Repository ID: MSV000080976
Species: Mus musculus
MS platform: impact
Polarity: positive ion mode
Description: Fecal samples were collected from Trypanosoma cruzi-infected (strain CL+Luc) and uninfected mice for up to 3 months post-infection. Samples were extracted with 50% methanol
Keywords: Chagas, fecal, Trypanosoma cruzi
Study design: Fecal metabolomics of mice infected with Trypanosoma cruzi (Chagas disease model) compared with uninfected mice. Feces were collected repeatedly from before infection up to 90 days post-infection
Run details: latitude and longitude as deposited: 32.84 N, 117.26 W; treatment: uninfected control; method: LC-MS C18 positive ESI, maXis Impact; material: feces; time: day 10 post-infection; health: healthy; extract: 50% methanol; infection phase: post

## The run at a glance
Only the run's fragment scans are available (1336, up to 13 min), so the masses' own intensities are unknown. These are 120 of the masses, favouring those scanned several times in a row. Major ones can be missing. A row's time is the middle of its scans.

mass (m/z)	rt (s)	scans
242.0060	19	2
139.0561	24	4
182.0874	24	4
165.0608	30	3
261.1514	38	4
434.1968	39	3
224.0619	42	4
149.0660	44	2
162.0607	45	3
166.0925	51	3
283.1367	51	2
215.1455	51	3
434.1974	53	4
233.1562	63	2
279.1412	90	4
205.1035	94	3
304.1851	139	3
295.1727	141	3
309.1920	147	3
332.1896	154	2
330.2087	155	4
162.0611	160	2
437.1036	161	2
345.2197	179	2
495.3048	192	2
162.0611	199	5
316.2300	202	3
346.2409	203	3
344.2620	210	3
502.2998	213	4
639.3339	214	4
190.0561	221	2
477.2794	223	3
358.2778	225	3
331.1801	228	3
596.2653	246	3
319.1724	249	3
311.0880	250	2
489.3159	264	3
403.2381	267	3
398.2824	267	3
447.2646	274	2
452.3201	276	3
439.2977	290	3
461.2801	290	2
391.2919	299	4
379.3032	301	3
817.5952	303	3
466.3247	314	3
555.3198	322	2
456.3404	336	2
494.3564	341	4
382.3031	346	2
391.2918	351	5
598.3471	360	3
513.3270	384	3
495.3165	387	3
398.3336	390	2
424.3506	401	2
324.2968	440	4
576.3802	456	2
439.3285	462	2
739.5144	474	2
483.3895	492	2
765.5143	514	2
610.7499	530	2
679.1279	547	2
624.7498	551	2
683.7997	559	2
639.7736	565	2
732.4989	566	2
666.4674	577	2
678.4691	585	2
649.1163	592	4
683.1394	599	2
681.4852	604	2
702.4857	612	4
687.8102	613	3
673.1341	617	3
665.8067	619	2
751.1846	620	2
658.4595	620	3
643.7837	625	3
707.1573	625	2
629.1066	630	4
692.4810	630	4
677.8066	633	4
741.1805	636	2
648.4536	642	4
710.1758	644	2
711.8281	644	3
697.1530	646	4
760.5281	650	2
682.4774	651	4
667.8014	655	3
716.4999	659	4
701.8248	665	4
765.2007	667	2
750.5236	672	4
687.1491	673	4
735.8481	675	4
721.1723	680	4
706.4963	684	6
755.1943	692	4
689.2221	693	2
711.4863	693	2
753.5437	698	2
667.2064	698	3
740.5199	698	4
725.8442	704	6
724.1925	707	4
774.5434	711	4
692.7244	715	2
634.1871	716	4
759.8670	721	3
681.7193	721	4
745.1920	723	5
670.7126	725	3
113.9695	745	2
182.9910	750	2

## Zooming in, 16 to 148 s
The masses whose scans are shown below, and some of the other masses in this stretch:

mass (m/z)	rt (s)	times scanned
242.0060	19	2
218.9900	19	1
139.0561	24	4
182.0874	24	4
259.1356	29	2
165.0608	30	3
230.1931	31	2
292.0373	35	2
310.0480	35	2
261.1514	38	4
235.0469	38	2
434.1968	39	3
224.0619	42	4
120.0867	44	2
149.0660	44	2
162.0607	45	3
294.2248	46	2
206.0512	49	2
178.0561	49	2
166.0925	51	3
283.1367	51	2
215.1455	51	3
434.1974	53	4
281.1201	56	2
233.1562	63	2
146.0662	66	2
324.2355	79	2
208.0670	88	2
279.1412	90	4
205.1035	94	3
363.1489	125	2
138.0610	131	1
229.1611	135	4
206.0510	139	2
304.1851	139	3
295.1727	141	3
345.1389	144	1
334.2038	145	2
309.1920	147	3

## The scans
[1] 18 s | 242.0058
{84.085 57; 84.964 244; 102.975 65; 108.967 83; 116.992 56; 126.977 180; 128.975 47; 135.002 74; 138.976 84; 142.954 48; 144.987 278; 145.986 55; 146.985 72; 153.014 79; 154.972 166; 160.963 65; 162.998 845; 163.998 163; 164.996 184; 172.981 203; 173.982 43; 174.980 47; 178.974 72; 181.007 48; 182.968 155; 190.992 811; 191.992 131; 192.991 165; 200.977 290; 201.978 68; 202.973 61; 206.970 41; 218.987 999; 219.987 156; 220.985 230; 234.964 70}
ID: Likely inorganic or metal-containing ion.

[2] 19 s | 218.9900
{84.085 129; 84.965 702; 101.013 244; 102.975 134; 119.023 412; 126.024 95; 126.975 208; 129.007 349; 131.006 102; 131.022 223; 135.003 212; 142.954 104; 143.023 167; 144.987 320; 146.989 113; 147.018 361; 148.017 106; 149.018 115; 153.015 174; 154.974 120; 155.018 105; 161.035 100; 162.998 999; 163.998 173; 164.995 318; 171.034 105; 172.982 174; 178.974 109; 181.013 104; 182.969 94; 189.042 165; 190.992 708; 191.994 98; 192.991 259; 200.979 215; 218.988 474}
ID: Losses from the precursor: H2O to 200.979, CH2O2 + H2O to 154.974.

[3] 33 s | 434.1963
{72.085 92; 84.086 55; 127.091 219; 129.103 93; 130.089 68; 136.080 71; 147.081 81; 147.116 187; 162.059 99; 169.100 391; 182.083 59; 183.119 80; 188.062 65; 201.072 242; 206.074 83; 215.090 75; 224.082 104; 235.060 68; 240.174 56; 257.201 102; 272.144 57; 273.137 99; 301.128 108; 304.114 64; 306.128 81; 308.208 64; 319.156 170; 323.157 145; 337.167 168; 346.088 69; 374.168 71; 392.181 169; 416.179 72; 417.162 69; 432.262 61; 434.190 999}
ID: Losses from the precursor: C6H10O5 to 272.144.

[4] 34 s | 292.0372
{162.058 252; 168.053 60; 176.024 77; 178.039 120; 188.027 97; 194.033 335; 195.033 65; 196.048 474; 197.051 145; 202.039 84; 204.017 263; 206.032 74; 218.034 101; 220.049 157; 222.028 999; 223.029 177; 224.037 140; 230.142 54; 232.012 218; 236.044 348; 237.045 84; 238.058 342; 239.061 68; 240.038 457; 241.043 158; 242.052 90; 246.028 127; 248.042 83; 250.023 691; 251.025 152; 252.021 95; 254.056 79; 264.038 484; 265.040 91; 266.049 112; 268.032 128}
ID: Likely metal adduct ion.

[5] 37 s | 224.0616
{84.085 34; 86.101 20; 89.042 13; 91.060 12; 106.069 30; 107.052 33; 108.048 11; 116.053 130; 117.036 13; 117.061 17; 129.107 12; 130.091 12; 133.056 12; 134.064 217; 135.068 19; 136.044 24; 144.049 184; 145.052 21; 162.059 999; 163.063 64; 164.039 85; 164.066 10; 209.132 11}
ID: Tentative composition C7H14NO5S+. This ion alone may not settle the call.
Assigned peaks: 116.053 C5H10NS+ | 134.064 C5H12NOS+ loss of C2H2O4 | 144.049 C6H10NOS+ loss of CH4O4 | 162.059 C6H12NO2S+ loss of CH2O3 | 164.039 C5H10NO3S+ loss of C2H4O2

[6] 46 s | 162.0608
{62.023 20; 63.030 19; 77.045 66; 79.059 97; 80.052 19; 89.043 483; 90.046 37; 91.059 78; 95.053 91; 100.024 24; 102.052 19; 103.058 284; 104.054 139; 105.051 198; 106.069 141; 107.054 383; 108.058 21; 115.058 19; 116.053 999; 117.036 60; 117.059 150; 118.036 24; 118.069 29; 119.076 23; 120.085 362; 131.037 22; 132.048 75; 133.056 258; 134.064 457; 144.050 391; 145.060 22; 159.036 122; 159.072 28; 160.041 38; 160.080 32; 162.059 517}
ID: C6H12NO2S+; most likely C6H11NO2S as [M+H]+. No structure assigned.
Assigned peaks: 89.043 C4H9S+ loss of C2H3NO2 | 91.059 C4H11S+ loss of C2HNO2 | 103.058 C5H11S+ loss of CHNO2 | 104.054 C4H10NS+ loss of C2H2O2 | 106.069 C4H12NS+ loss of C2O2 | 107.054 C4H11OS+ loss of C2HNO | 116.053 C5H10NS+ loss of CH2O2 | 117.036 C5H9OS+ loss of CH3NO | 132.048 C5H10NOS+ loss of CH2O | 134.064 C5H12NOS+ loss of CO | 144.050 C6H10NOS+ loss of H2O | 162.059 C6H12NO2S+ (precursor)

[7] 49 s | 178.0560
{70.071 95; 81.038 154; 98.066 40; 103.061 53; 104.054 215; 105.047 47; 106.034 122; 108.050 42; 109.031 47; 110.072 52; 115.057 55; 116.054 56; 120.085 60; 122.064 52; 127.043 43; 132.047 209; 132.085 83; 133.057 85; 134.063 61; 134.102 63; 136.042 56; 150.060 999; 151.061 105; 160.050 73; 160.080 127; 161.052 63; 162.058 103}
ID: C6H12NO3S+; most likely C6H11NO3S as [M+H]+. No structure assigned.
Assigned peaks: 104.054 C4H10NS+ loss of C2H2O3 | 106.034 C3H8NOS+ loss of C3H4O2 | 109.031 C3H9O2S+ loss of C3H3NO | 116.054 C5H10NS+ loss of CH2O3 | 122.064 C4H12NOS+ loss of C2O2 | 132.047 C5H10NOS+ loss of CH2O2 | 134.063 C5H12NOS+ loss of CO2 | 150.060 C5H12NO2S+ loss of CO
Ranked candidates for C6H11NO3S [M+H]+: 11% N-formyl-l-methionine, CSCCC(NC=O)C(=O)O | 7% 2-acetamido-4-sulfanylbutanoic acid, CC(=O)NC(CCS)C(=O)O | 82% something else

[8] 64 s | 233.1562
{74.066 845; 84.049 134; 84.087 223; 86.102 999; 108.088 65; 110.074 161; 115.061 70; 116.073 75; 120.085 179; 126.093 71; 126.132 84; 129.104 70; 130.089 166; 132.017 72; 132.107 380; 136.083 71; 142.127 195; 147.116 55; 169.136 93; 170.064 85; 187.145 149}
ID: Not annotated.

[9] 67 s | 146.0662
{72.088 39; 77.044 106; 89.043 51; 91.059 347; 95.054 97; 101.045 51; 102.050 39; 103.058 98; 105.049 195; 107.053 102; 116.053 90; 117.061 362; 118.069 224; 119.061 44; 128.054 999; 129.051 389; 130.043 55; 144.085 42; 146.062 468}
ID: C6H12NOS+; most likely C6H11NOS as [M+H]+. No structure assigned.
Assigned peaks: 77.044 C3H9S+ loss of C3H3NO | 89.043 C4H9S+ loss of C2H3NO | 91.059 C4H11S+ loss of C2HNO | 103.058 C5H11S+ loss of HNCO | 107.053 C4H11OS+ loss of C2HN | 116.053 C5H10NS+ loss of CH2O | 118.069 C5H12NS+ loss of CO | 128.054 C6H10NS+ loss of H2O

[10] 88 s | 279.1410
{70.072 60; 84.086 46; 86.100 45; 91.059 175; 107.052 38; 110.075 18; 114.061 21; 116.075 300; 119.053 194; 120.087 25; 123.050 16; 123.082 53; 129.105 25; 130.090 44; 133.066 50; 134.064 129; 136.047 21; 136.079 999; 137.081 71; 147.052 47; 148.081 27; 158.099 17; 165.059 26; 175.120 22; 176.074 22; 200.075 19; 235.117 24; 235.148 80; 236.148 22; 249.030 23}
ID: Tentative composition C19H19O2+. This spectrum alone may not be enough to confirm it. Much of the strong signal is not assigned to this ion.

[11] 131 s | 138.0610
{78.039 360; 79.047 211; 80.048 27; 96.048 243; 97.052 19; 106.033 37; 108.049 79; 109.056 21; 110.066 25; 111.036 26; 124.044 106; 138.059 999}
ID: Losses from the precursor: CH2O to 108.049, C2H4O2 to 78.039.

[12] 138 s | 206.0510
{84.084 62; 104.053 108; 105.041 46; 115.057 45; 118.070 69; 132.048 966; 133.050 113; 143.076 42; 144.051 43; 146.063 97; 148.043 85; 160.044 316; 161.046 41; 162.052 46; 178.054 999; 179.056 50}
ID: Candidate ion formulas, none certain: C7H12NO4S+, score 0.56. If right, neutral C7H11NO4S, [M+H]+. If C7H12NO4S+: fragments: 178.054 C6H12NO3S+, 160.044 C6H10NO2S+, 148.043 C5H10NO2S+, 132.048 C5H10NOS+, 118.070 C5H12NS+, 115.057 C6H11S+, 104.053 C4H10NS+.

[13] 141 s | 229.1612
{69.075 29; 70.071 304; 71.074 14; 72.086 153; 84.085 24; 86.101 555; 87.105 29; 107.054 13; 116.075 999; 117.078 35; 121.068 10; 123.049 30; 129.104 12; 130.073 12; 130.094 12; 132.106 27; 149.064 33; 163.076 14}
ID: Tentative composition C16H21O+. May be an in-source fragment. Much of the strong signal is not assigned to this ion.

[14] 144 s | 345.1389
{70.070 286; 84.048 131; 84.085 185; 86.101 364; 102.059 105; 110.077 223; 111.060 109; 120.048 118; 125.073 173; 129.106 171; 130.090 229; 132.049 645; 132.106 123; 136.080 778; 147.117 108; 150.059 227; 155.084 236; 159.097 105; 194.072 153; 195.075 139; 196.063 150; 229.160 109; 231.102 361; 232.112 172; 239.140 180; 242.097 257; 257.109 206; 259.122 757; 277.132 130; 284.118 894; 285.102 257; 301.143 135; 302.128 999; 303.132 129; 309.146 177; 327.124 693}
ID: Not annotated.

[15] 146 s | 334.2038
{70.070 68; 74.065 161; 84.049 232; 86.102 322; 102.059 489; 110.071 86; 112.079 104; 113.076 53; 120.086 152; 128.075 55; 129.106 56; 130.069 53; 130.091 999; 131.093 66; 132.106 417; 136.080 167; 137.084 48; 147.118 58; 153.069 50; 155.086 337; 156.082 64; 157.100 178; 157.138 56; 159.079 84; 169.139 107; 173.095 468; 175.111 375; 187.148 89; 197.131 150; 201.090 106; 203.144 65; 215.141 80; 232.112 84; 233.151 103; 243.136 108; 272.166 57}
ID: Tentative composition C16H32NO4S+. This spectrum alone may not be enough to confirm it. Much of the strong signal is not assigned to this ion.

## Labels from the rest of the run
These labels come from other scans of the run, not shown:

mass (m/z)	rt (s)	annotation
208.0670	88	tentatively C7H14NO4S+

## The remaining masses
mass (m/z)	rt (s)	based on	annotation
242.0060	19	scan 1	probably an inorganic or metal-containing ion
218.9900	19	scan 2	no label
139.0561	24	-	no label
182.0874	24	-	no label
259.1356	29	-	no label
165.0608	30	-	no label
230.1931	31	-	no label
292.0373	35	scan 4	probably a metal adduct ion
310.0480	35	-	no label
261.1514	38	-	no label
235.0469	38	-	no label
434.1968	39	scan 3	no label
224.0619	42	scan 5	tentatively C7H14NO5S+
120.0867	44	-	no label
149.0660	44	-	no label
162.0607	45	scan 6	probably C6H11NO2S [M+H]+
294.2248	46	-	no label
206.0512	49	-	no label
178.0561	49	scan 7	probably C6H11NO3S [M+H]+
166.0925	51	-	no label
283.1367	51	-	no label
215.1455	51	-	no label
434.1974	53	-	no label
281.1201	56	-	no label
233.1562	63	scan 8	no label
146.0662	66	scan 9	probably C6H11NOS [M+H]+
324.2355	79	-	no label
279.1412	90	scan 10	tentatively C19H19O2+ (the spectrum may be mixed)
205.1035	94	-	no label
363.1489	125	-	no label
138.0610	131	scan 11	no label
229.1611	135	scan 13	tentatively C16H21O+ (the spectrum may be mixed)
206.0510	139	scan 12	no label
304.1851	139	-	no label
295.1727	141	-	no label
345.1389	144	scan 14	no label
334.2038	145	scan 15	tentatively C16H32NO4S+ (the spectrum may be mixed)
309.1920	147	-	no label